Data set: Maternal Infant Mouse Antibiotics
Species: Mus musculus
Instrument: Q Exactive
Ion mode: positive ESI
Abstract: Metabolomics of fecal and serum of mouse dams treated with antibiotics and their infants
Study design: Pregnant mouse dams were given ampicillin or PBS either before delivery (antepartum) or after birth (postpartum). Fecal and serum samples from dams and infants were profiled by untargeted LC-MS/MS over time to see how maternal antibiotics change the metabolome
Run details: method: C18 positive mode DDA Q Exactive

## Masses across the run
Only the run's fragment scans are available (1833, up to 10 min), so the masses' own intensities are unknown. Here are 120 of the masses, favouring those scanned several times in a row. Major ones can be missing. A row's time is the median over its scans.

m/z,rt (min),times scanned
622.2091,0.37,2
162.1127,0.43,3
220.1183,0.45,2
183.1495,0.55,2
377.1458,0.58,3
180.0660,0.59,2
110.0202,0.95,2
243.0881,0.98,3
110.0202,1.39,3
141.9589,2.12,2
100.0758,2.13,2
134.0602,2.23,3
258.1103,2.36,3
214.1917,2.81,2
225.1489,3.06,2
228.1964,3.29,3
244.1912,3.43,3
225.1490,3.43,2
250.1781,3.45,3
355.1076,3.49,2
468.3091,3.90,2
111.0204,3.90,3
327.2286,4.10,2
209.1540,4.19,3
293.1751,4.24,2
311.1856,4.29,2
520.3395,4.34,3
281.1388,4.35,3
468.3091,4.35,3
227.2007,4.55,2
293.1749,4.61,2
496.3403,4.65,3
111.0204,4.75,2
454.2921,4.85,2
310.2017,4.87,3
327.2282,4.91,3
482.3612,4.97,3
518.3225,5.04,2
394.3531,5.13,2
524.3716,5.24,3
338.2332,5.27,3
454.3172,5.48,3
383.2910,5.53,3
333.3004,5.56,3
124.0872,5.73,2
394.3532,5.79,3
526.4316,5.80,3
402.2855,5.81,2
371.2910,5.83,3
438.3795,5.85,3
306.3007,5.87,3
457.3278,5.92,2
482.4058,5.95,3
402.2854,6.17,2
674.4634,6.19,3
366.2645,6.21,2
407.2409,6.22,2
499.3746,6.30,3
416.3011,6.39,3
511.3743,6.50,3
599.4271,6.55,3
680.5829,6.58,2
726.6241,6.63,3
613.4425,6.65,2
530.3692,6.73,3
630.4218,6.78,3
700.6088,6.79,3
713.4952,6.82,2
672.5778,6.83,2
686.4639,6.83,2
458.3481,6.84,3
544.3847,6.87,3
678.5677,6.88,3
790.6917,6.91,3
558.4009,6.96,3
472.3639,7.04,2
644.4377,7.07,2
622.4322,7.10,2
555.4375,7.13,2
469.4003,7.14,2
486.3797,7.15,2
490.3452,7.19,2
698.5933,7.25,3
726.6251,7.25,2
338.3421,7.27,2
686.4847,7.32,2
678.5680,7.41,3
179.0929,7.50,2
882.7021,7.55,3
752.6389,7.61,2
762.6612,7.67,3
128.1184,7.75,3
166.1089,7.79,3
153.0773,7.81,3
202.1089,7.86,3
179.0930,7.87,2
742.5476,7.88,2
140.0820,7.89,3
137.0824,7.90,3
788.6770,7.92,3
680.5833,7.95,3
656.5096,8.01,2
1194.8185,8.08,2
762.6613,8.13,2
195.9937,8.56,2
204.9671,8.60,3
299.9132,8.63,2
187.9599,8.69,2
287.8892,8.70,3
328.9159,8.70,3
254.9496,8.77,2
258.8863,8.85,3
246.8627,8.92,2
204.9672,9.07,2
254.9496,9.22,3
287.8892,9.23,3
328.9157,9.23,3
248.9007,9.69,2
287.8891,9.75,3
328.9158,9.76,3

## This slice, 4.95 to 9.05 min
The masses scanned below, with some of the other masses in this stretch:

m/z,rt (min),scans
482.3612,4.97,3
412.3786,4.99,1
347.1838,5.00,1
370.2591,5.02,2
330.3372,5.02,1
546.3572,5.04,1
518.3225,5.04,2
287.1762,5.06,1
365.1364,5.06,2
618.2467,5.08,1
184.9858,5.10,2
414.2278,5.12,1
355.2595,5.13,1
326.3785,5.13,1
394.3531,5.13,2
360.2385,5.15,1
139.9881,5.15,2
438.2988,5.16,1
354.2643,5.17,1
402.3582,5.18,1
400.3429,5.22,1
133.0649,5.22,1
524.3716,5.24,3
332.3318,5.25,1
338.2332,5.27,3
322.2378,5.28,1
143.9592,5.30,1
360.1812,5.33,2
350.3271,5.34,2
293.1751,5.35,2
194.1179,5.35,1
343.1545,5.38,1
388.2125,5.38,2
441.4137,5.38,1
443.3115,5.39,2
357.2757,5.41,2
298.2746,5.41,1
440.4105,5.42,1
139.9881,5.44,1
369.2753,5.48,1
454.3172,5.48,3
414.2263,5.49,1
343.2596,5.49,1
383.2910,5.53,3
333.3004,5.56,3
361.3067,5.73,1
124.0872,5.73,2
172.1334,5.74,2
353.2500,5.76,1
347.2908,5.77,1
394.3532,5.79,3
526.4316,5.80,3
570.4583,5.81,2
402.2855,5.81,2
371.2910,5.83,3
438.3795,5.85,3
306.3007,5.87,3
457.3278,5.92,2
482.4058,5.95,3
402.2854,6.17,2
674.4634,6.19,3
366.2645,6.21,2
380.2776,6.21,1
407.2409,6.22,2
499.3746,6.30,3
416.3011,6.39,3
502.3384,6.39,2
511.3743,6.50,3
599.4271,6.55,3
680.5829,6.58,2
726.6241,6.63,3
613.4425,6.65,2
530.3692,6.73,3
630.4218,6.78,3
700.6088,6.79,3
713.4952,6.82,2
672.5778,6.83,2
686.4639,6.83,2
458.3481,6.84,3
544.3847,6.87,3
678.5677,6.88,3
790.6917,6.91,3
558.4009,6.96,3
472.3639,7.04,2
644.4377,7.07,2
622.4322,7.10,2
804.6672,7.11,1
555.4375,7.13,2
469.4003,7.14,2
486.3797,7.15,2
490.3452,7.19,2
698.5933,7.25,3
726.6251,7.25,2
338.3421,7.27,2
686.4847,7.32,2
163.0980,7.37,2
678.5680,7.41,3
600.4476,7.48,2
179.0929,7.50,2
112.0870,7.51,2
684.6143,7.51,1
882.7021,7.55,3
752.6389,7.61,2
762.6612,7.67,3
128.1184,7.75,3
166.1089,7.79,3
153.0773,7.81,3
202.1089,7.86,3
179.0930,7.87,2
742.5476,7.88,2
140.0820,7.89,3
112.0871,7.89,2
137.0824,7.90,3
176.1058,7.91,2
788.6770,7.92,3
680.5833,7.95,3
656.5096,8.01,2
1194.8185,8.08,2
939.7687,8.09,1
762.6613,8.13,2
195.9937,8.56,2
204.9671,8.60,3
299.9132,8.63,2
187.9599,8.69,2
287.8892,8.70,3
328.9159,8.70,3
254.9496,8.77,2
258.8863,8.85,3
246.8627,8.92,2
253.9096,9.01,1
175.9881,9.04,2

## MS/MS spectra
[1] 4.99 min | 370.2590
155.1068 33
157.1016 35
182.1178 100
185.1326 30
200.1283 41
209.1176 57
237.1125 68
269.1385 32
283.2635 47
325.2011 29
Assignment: Ion formula probably C20H36NO5+. Estimated probability 0.76.
Annotated peaks: 155.1068 = C9H15O2+ | 157.1016 = C12H13+ | 182.1178 = C10H16NO2+ | 185.1326 = C14H17+ | 200.1283 = C10H18NO3+ | 209.1176 = C12H17O3+ | 269.1385 = C14H21O5+ | 283.2635 = C18H35O2+ loss of C2HNO3 | 325.2011 = C18H29O5+ loss of C2H7N

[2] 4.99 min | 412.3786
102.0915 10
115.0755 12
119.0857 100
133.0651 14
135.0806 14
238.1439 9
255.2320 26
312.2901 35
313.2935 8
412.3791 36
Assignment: Likely formula C25H49NO3 ([M+H]+, ion C25H50NO3+). Estimated probability 0.80.
Annotated peaks: 102.0915 = C5H12NO+ | 115.0755 = C6H11O2+ | 119.0857 = C9H11+ | 133.0651 = C9H9O+ | 135.0806 = C9H11O+ | 255.2320 = C16H31O2+ | 312.2901 = C19H38NO2+ | 412.3791 = C25H50NO3+ (precursor)
Structure candidates for C25H49NO3 [M+H]+, most likely first: 0.15 CCCCCCCCCCCCCC(=O)OCCN1C(C)(C)CC(O)CC1(C)C (in silico) | 0.85 other

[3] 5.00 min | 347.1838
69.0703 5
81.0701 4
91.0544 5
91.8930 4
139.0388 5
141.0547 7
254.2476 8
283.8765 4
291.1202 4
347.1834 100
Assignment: Likely formula C18H28O5 ([M+Na]+, ion C18H28NaO5+). Another ion of the same compound would help confirm this. Estimated probability 0.74.
Annotated peaks: 69.0703 = C5H9+ | 81.0701 = C6H9+ | 91.0544 = C7H7+ | 139.0388 = C7H7O3+ | 141.0547 = C7H9O3+ | 291.1202 = C14H20NaO5+ loss of C4H8 | 347.1834 = C18H28NaO5+ (precursor)

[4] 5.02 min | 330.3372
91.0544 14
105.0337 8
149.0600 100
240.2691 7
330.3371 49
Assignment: Likely formula C20H40O2 ([M+NH4]+, ion C20H44NO2+).

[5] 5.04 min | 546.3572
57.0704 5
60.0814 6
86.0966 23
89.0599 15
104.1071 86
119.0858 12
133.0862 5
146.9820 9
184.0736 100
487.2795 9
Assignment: Likely formula C28H52NO7P ([M+H]+, ion C28H53NO7P+). Estimated probability 0.72.
Annotated peaks: 57.0704 = C4H9+ | 60.0814 = C3H10N+ | 86.0966 = C5H12N+ | 104.1071 = C5H14NO+ | 119.0858 = C9H11+ | 184.0736 = C5H15NO4P+

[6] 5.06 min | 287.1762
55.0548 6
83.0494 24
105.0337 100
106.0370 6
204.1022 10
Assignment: Ion formula probably C17H23N2O2+. Estimated probability 0.60.
Annotated peaks: 55.0548 = C4H7+ | 83.0494 = C5H7O+ | 105.0337 = C7H5O+ | 204.1022 = C12H14NO2+ loss of C5H9N

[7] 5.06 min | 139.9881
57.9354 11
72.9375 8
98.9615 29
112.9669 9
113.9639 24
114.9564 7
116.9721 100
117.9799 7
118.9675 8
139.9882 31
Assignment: Likely inorganic or metal-containing ion. Estimated probability 0.80.

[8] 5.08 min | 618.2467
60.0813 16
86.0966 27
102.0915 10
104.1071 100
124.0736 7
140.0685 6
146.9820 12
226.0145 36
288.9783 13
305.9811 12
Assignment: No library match. Formula: undetermined. Low-mass fragments fit 104.1071 C5H14NO+, 102.0915 C5H12NO+, 86.0966 C5H12N+, 60.0813 C3H10N+. Commonly read as 104.1071 (choline), though other structures fit.

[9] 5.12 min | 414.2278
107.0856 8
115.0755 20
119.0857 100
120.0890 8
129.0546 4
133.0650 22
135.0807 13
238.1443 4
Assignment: Likely formula C24H28O5 ([M+NH4]+, ion C24H32NO5+). Estimated probability 0.85.
Annotated peaks: 107.0856 = C8H11+ | 115.0755 = C6H11O2+ | 119.0857 = C9H11+ | 129.0546 = C6H9O3+ | 133.0650 = C9H9O+ | 135.0807 = C9H11O+ | 238.1443 = C13H20NO3+

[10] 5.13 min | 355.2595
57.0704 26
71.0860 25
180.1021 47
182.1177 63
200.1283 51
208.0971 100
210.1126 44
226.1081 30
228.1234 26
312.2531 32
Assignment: Ion formula probably C19H35N2O4+. Another ion of the same compound would help confirm this. Estimated probability 0.81.
Annotated peaks: 57.0704 = C4H9+ | 71.0860 = C5H11+ | 180.1021 = C10H14NO2+ | 182.1177 = C10H16NO2+ | 200.1283 = C10H18NO3+ | 210.1126 = C11H16NO3+ | 226.1081 = C11H16NO4+ | 228.1234 = C11H18NO4+ | 312.2531 = C18H34NO3+ loss of HNCO

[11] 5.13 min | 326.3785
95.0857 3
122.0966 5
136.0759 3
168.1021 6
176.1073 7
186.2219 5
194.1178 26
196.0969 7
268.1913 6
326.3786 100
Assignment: Ion formula probably C22H48N+.

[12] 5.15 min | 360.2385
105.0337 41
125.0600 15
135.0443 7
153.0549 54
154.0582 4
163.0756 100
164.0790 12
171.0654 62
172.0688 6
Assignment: Likely formula C18H30O6 ([M+NH4]+, ion C18H34NO6+). Estimated probability 0.79.
Annotated peaks: 105.0337 = C7H5O+ | 125.0600 = C7H9O2+ | 135.0443 = C8H7O2+ | 153.0549 = C8H9O3+ | 163.0756 = C10H11O2+ | 171.0654 = C8H11O4+

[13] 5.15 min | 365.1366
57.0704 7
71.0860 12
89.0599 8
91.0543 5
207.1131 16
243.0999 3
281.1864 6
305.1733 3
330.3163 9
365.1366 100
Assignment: Ion formula probably C20H22NaO5+. A better scan would help confirm this. Estimated probability 0.78.
Annotated peaks: 57.0704 = C4H9+ | 71.0860 = C5H11+ | 91.0543 = C7H7+ | 243.0999 = C13H16NaO3+ | 365.1366 = C20H22NaO5+ (precursor)

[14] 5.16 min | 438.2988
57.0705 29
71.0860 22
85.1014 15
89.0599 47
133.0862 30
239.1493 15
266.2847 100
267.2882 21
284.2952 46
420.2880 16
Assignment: Likely the lipid LPE O-16:1 (C21H44NO6P, [M+H]+). Estimated probability 0.89.
Annotated peaks: 57.0705 = C4H9+ | 71.0860 = C5H11+ | 85.1014 = C6H13+ | 266.2847 = C18H36N+ | 284.2952 = C18H38NO+ | 420.2880 = C21H43NO5P+ loss of H2O

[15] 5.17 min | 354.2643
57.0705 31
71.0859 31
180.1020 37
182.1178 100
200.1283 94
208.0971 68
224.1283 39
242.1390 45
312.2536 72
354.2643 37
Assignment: Likely formula C20H35NO4 ([M+H]+, ion C20H36NO4+). Estimated probability 0.74.
Annotated peaks: 57.0705 = C4H9+ | 71.0859 = C5H11+ | 180.1020 = C10H14NO2+ | 182.1178 = C10H16NO2+ | 200.1283 = C10H18NO3+ | 224.1283 = C12H18NO3+ | 242.1390 = C12H20NO4+ | 312.2536 = C18H34NO3+ loss of C2H2O | 354.2643 = C20H36NO4+ (precursor)

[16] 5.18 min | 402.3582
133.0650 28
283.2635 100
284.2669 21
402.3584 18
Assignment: Ion formula probably C23H48NO4+. Estimated probability 0.60.
Annotated peaks: 133.0650 = C9H9O+ | 283.2635 = C18H35O2+ | 402.3584 = C23H48NO4+ (precursor)
Structure candidates, most likely first: 0.17 2-(2-prop-2-enoxyethoxy)ethyl hexadecanoate, C=CCOCCOCCOC(=O)CCCCCCCCCCCCCCC as [M+NH4]+ | 0.08 2-hexadecanoyloxyethyl-bis(2-hydroxyethyl)-methylazanium, CCCCCCCCCCCCCCCC(=O)OCC[N+](C)(CCO)CCO as [M]+ | 0.75 other

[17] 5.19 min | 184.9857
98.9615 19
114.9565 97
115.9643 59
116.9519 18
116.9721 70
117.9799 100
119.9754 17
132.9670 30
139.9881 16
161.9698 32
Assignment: Likely inorganic or metal-containing ion. Estimated probability 0.80.

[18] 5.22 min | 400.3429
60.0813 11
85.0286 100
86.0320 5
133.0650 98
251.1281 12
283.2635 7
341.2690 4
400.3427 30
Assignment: acylcarnitine; CAR 16:0; C23H45NO4; [M+H]+. Branching and the place of the chain on the backbone are not determined.
Annotated peaks: 60.0813 = C3H10N+ | 85.0286 = C4H5O2+ | 133.0650 = C9H9O+ | 283.2635 = C18H35O2+ | 341.2690 = C20H37O4+ loss of C3H9N | 400.3427 = C23H46NO4+ (precursor)

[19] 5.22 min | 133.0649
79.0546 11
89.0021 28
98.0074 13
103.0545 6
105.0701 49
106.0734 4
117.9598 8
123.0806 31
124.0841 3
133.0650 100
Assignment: Likely formula C9H10O2 ([M+H-H2O]+, ion C9H9O+). Estimated probability 0.92. Likely class: Benzene and substituted derivatives. A better scan would help confirm this.
Annotated peaks: 79.0546 = C6H7+ loss of C3H2O | 103.0545 = C8H7+ loss of CH2O | 105.0701 = C8H9+ loss of CO | 133.0650 = C9H9O+ (precursor)
Structure candidates for C9H10O2 [M+H-H2O]+, most likely first: 0.33 3,5-dimethylbenzoic acid, Cc1cc(C)cc(C(=O)O)c1 | 0.10 4-ethylbenzoic-acid, CCc1ccc(C(=O)O)cc1 | 0.10 3,4-Dimethylbenzoic acid, Cc1ccc(C(=O)O)cc1C | 0.47 other

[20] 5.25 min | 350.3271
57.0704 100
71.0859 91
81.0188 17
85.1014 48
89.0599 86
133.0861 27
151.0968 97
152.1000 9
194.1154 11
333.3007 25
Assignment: [M+NH4]+ of C19H40O4; a weak lead is 2-[2-(2-tridecoxyethoxy)ethoxy]ethanol, CCCCCCCCCCCCCOCCOCCOCCO or something close to it. Estimated probability 0.57. Likely class: Organooxygen compounds.
Annotated peaks: 57.0704 = C4H9+ | 71.0859 = C5H11+ | 85.1014 = C6H13+ | 151.0968 = C6H15O4+ | 333.3007 = C19H41O4+ loss of NH3

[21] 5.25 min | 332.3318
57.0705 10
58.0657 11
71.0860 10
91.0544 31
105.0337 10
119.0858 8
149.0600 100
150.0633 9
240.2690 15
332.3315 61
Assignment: Ion formula C23H42N+; adduct and structure open.

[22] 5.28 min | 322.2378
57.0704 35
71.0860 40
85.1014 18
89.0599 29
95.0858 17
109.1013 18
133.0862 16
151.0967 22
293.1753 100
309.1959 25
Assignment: Likely formula C19H28O3 ([M+NH4]+, ion C19H32NO3+). Estimated probability 0.71.
Annotated peaks: 57.0704 = C4H9+ | 71.0860 = C5H11+ | 85.1014 = C6H13+ | 95.0858 = C7H11+ | 109.1013 = C8H13+

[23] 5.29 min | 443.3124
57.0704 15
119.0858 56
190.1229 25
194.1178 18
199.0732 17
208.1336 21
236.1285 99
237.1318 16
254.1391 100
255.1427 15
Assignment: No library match. Formula candidates: C23H43N2O6+ 0.57. Assuming C23H43N2O6+: assigned ions: 254.1391 C13H20NO4+, 236.1285 C13H18NO3+, 208.1336 C12H18NO2+, 194.1178 C11H16NO2+, 190.1229 C12H16NO+, 119.0858 C9H11+, 57.0704 C4H9+.

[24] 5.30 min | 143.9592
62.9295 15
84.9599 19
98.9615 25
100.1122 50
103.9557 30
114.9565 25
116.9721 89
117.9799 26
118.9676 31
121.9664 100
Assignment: Likely inorganic or metal-containing ion. Estimated probability 0.80.

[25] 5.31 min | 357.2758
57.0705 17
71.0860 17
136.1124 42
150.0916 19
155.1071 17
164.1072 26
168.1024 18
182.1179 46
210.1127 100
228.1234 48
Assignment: Likely formula C19H33NO4 ([M+NH4]+, ion C19H37N2O4+). Estimated probability 0.94.
Annotated peaks: 57.0705 = C4H9+ | 71.0860 = C5H11+ | 136.1124 = C9H14N+ | 150.0916 = C9H12NO+ | 155.1071 = C9H15O2+ | 164.1072 = C10H14NO+ | 168.1024 = C9H14NO2+ | 182.1179 = C10H16NO2+ | 228.1234 = C11H18NO4+

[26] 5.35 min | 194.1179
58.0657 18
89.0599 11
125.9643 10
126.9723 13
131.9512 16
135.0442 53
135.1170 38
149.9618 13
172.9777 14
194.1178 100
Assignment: Ion formula probably C11H16NO2+. Estimated probability 0.62.
Annotated peaks: 58.0657 = C3H8N+ | 135.0442 = C8H7O2+ loss of C3H9N | 135.1170 = C10H15+ loss of CHNO2 | 194.1178 = C11H16NO2+ (precursor)
Structure candidates, most likely first: 0.34 (3-carboxyphenyl)methyl-trimethylazanium, C[N+](C)(C)Cc1cccc(C(=O)O)c1 as [M]+ | 0.12 (4-carboxyphenyl)methyl-trimethylazanium, C[N+](C)(C)Cc1ccc(C(=O)O)cc1 as [M]+ | 0.05 1,3-Benzodioxolylbutanamine, CCC(N)Cc1ccc2c(c1)OCO2 as [M+H]+ | 0.49 other

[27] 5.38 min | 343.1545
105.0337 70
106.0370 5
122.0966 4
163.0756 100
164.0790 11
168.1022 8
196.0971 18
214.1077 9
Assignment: Likely Di(propylene glycol) dibenzoate, CC(COCC(C)OC(=O)c1ccccc1)OC(=O)c1ccccc1 or a close isomer (C20H22O5, [M+H]+). Estimated probability 0.90.
Annotated peaks: 105.0337 = C7H5O+ | 163.0756 = C10H11O2+
Structure candidates for C20H22O5 [M+H]+, most likely first: 0.48 Di(propylene glycol) dibenzoate, CC(COCC(C)OC(=O)c1ccccc1)OC(=O)c1ccccc1 | 0.16 2-(2-benzoyloxypropoxy)propyl benzoate, CC(COC(=O)c1ccccc1)OCC(C)OC(=O)c1ccccc1 | 0.05 3-(3-benzoyloxypropoxy)propyl benzoate, O=C(OCCCOCCCOC(=O)c1ccccc1)c1ccccc1 | 0.05 2-(1-benzoyloxypropan-2-yloxy)propyl benzoate, CC(COC(=O)c1ccccc1)OC(C)COC(=O)c1ccccc1 | 0.26 other

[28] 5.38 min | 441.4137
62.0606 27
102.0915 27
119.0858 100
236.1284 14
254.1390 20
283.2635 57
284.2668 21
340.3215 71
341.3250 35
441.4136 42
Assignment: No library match. Formula: undetermined. Low-mass fragments fit 119.0858 C9H11+, 102.0915 C5H12NO+, 62.0606 C2H8NO+.

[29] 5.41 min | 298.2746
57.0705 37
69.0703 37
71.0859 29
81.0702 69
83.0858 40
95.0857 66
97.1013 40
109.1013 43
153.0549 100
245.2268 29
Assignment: Ion formula C18H36NO2+; adduct and structure open. Estimated probability 1.00.
Annotated peaks: 57.0705 = C4H9+ | 69.0703 = C5H9+ | 71.0859 = C5H11+ | 81.0702 = C6H9+ | 83.0858 = C6H11+ | 95.0857 = C7H11+ | 97.1013 = C7H13+ | 109.1013 = C8H13+ | 245.2268 = C18H29+ loss of 2 H2O + NH3

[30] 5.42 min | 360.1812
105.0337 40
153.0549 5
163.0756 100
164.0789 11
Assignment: Tentatively Di(propylene glycol) dibenzoate, CC(COCC(C)OC(=O)c1ccccc1)OC(=O)c1ccccc1 (C20H22O5, [M+NH4]+). Estimated probability 0.63. Likely class: Benzene and substituted derivatives.
Annotated peaks: 105.0337 = C7H5O+ | 153.0549 = C8H9O3+ | 163.0756 = C10H11O2+
Structure candidates for C20H22O5 [M+NH4]+, most likely first: 0.63 Di(propylene glycol) dibenzoate, CC(COCC(C)OC(=O)c1ccccc1)OC(=O)c1ccccc1 | 0.14 2-(2-benzoyloxypropoxy)propyl benzoate, CC(COC(=O)c1ccccc1)OCC(C)OC(=O)c1ccccc1 | 0.06 2-(1-benzoyloxypropan-2-yloxy)propyl benzoate, CC(COC(=O)c1ccccc1)OC(C)COC(=O)c1ccccc1 | 0.04 3-(3-benzoyloxypropoxy)propyl benzoate, O=C(OCCCOCCCOC(=O)c1ccccc1)c1ccccc1 | 0.13 other

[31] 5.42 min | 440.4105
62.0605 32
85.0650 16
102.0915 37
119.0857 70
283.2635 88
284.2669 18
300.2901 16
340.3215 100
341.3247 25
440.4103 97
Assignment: Likely formula C27H53NO3 ([M+H]+, ion C27H54NO3+). Estimated probability 0.85.
Annotated peaks: 62.0605 = C2H8NO+ | 85.0650 = C5H9O+ | 102.0915 = C5H12NO+ | 119.0857 = C9H11+ | 283.2635 = C18H35O2+ | 300.2901 = C18H38NO2+ | 340.3215 = C21H42NO2+ | 440.4103 = C27H54NO3+ (precursor)

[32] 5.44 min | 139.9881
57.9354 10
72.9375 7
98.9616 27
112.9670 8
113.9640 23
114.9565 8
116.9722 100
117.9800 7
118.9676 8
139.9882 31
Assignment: Likely inorganic or metal-containing ion. Estimated probability 0.80.

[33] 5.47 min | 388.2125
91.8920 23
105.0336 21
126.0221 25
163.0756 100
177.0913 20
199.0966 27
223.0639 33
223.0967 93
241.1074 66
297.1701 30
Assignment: Ion formula probably C22H30NO5+. Estimated probability 0.68.
Annotated peaks: 105.0336 = C7H5O+ | 163.0756 = C10H11O2+ | 177.0913 = C11H13O2+ | 199.0966 = C10H15O4+ | 223.0967 = C12H15O4+ | 241.1074 = C12H17O5+ | 297.1701 = C16H25O5+ loss of C6H5N

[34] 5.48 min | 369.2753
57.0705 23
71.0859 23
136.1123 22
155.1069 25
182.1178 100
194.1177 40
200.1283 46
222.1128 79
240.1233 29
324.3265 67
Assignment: Ion formula probably C20H37N2O4+. Estimated probability 0.54.
Annotated peaks: 57.0705 = C4H9+ | 71.0859 = C5H11+ | 136.1123 = C9H14N+ | 155.1069 = C9H15O2+ | 182.1178 = C10H16NO2+ | 194.1177 = C11H16NO2+ | 200.1283 = C10H18NO3+ | 240.1233 = C12H18NO4+

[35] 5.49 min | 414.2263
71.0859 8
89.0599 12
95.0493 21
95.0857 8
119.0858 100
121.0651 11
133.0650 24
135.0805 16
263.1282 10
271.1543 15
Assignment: Ion formula probably C24H32NO5+. A better scan would help confirm this. Estimated probability 0.71.
Annotated peaks: 71.0859 = C5H11+ | 95.0493 = C6H7O+ | 95.0857 = C7H11+ | 119.0858 = C9H11+ | 121.0651 = C8H9O+ | 133.0650 = C9H9O+ | 135.0805 = C9H11O+ | 263.1282 = C15H19O4+ | 271.1543 = C14H23O5+

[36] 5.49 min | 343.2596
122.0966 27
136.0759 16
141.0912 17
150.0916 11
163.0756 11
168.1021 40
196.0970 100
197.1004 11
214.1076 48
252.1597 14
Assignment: Likely formula C18H31NO4 ([M+NH4]+, ion C18H35N2O4+). Estimated probability 0.99.
Annotated peaks: 122.0966 = C8H12N+ | 136.0759 = C8H10NO+ | 141.0912 = C8H13O2+ | 150.0916 = C9H12NO+ | 163.0756 = C10H11O2+ | 168.1021 = C9H14NO2+ | 214.1076 = C10H16NO4+

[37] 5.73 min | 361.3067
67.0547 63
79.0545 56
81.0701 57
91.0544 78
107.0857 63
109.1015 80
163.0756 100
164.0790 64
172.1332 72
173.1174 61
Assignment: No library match. Formula candidates: C19H41N2O4+ 0.67. Assuming C19H41N2O4+: peaks explained: 173.1174 C9H17O3+, 172.1332 C9H18NO2+, 163.0756 C10H11O2+, 109.1015 C8H13+, 107.0857 C8H11+, 91.0544 C7H7+, 81.0701 C6H9+, 79.0545 C6H7+, 67.0547 C5H7+.

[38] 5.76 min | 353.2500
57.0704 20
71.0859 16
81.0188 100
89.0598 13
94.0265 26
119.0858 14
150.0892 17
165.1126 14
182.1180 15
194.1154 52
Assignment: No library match. Formula: undetermined. Low-mass fragments fit 119.0858 C9H11+, 89.0598 C4H9O2+, 71.0859 C5H11+, 57.0704 C4H9+.

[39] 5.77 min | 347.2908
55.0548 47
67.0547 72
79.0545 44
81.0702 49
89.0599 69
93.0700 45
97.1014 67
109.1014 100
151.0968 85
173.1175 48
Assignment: Ion formula probably C18H39N2O4+. Estimated probability 0.56.
Annotated peaks: 55.0548 = C4H7+ | 67.0547 = C5H7+ | 79.0545 = C6H7+ | 81.0702 = C6H9+ | 93.0700 = C7H9+ | 97.1014 = C7H13+ | 109.1014 = C8H13+ | 151.0968 = C6H15O4+ | 173.1175 = C9H17O3+

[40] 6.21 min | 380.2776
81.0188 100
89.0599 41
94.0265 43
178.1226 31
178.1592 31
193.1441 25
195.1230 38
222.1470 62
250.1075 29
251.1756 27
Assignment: Ion formula probably C20H39NNaO4+. Another ion of the same compound would help confirm this. Estimated probability 0.60.
Annotated peaks: 94.0265 = C3H5NNaO+ | 178.1226 = C11H16NO+ | 178.1592 = C12H20N+ | 193.1441 = C9H21O4+ | 222.1470 = C11H21NNaO2+

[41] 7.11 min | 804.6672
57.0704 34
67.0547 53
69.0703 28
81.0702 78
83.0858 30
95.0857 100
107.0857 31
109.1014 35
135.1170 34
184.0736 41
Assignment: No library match. Formula: undetermined. Low-mass fragments fit 135.1170 C10H15+, 109.1014 C8H13+, 107.0857 C8H11+, 95.0857 C7H11+, 83.0858 C6H11+, 81.0702 C6H9+, 69.0703 C5H9+, 67.0547 C5H7+, 57.0704 C4H9+.

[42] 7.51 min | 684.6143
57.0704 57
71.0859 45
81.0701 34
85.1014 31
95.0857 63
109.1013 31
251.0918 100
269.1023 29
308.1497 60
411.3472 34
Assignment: Ion formula C41H82NO6+; adduct and structure open. Estimated probability 1.00.
Annotated peaks: 57.0704 = C4H9+ | 71.0859 = C5H11+ | 81.0701 = C6H9+ | 85.1014 = C6H13+ | 95.0857 = C7H11+ | 109.1013 = C8H13+ | 411.3472 = C25H47O4+

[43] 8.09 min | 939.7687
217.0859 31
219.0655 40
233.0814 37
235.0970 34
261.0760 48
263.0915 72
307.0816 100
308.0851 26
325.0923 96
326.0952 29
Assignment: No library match. Formula: undetermined.

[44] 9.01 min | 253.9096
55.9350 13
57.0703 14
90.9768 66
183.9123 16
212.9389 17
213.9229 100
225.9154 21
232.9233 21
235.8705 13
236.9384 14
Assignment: Likely inorganic or metal-containing ion. Estimated probability 0.80.

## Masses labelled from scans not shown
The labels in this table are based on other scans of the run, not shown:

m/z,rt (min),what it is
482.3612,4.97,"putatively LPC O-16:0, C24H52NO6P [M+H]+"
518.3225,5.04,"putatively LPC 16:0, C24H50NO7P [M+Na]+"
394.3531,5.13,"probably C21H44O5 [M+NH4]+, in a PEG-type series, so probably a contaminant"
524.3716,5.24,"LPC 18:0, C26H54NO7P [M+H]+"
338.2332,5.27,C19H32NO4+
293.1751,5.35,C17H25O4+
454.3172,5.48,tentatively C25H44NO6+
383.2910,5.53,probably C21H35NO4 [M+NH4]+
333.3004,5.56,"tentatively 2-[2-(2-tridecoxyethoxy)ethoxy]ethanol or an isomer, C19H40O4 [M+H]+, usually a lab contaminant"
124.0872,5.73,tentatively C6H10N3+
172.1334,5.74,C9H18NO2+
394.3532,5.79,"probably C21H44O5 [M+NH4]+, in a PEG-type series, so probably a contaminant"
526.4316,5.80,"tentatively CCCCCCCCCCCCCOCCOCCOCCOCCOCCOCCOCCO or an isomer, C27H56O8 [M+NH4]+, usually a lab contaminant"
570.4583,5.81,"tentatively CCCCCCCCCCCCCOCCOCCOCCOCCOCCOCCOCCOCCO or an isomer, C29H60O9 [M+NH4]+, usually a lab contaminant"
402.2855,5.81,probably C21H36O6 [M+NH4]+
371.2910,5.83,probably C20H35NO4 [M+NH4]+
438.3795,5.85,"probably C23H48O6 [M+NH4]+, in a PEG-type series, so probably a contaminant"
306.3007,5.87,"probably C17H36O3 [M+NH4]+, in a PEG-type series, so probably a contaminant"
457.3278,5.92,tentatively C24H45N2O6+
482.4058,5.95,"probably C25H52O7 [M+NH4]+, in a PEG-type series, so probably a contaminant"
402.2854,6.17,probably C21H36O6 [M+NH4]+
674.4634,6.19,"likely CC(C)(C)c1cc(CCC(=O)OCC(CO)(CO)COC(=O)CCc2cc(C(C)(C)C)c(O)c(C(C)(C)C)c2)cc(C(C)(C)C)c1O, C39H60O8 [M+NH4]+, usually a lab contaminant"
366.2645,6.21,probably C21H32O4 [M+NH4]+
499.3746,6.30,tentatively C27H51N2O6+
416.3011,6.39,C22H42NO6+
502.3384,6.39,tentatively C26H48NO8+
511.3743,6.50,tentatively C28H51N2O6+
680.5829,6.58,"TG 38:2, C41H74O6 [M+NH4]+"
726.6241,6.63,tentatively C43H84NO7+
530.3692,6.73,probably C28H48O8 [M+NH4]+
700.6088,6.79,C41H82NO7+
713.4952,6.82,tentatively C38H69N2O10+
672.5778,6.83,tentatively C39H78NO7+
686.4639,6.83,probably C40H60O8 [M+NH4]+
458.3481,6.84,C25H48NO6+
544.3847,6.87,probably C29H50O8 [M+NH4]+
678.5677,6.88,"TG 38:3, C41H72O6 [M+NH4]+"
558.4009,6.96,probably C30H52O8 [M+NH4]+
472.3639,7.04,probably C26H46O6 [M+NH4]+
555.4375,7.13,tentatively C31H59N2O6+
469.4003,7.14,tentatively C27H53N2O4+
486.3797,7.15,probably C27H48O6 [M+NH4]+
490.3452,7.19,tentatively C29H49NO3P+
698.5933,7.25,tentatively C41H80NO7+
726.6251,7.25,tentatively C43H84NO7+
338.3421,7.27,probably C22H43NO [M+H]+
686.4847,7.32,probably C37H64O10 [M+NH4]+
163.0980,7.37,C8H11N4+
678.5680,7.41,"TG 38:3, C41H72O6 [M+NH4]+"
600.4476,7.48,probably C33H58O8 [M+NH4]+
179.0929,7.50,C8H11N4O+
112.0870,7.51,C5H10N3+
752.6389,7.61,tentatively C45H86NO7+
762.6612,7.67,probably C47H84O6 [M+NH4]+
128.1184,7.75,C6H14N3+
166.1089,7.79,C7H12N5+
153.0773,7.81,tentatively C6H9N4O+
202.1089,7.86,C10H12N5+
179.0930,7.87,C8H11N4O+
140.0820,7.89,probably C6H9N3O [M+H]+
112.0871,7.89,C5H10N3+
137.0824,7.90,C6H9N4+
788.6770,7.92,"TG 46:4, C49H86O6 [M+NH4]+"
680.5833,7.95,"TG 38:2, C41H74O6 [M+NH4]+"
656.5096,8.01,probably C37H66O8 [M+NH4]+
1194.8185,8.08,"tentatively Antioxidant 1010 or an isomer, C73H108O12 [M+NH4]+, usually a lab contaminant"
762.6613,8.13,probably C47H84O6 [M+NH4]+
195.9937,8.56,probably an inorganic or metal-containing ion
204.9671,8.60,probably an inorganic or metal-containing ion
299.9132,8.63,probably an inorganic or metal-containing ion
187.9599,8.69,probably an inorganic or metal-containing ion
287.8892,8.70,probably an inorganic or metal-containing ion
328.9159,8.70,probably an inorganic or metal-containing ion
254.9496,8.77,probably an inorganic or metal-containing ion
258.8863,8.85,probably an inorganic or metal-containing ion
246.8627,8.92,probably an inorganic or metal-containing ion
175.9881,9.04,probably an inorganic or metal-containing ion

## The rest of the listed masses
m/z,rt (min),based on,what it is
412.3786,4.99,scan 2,probably C25H49NO3 [M+H]+
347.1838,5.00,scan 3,probably C18H28O5 [M+Na]+
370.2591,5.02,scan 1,tentatively C20H36NO5+
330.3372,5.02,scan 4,probably C20H40O2 [M+NH4]+
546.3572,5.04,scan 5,probably C28H52NO7P [M+H]+
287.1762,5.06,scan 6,tentatively C17H23N2O2+
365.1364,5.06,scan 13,tentatively C20H22NaO5+
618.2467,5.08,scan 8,not assigned
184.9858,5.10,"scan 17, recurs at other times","probably an inorganic or metal-containing ion (perhaps background, or a peak's tail)"
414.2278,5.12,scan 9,probably C24H28O5 [M+NH4]+
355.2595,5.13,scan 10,tentatively C19H35N2O4+
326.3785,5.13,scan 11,tentatively C22H48N+
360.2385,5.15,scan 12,probably C18H30O6 [M+NH4]+
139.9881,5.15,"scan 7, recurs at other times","probably an inorganic or metal-containing ion (perhaps background, or a peak's tail)"
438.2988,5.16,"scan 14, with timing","likely LPE O-16:1, C21H44NO6P [M+H]+, though it may just be [M+K]+ of the molecule that gives 400.3429 (CAR 16:0)"
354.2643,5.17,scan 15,probably C20H35NO4 [M+H]+
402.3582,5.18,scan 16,tentatively C23H48NO4+
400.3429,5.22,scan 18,"CAR 16:0, C23H45NO4 [M+H]+"
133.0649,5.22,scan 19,probably C9H10O2 [M+H-H2O]+
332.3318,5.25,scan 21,probably C23H42N+
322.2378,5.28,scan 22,probably C19H28O3 [M+NH4]+
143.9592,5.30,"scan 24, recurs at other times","probably an inorganic or metal-containing ion (perhaps background, or a peak's tail)"
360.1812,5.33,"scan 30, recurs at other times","tentatively Di(propylene glycol) dibenzoate, C20H22O5 [M+NH4]+, usually a lab contaminant (perhaps background, or a peak's tail)"
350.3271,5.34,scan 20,"tentatively 2-[2-(2-tridecoxyethoxy)ethoxy]ethanol or an isomer, C19H40O4 [M+NH4]+, usually a lab contaminant"
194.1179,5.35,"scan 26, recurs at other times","tentatively C11H16NO2+ (perhaps background, or a peak's tail)"
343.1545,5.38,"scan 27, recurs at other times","likely Di(propylene glycol) dibenzoate or an isomer, C20H22O5 [M+H]+, usually a lab contaminant (perhaps background, or a peak's tail)"
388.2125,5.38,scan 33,tentatively C22H30NO5+
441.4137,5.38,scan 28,not assigned
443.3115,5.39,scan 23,not assigned
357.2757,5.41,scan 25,probably C19H33NO4 [M+NH4]+
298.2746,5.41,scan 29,C18H36NO2+
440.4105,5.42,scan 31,probably C27H53NO3 [M+H]+
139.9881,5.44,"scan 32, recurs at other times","probably an inorganic or metal-containing ion (perhaps background, or a peak's tail)"
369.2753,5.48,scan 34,tentatively C20H37N2O4+
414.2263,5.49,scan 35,tentatively C24H32NO5+
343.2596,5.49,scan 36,probably C18H31NO4 [M+NH4]+
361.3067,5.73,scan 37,not assigned
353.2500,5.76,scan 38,not assigned
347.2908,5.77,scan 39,tentatively C18H39N2O4+
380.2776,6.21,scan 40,tentatively C20H39NNaO4+
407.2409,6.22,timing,probably [M+Na]+ of the molecule that gives 402.2854 (C21H36O6)
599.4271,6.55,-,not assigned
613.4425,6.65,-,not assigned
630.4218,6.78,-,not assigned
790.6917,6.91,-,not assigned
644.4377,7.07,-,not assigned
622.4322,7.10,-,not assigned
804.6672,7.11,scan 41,not assigned
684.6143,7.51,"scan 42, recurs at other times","C41H82NO6+ (perhaps background, or a peak's tail)"
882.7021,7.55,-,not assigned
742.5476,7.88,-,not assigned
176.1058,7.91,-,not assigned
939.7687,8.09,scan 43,not assigned
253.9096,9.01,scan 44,probably an inorganic or metal-containing ion

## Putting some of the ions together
- At 6.17 min, 2 masses probably come from one molecule, C21H36O6: 402.2854 [M+NH4]+ and 407.2409 [M+Na]+.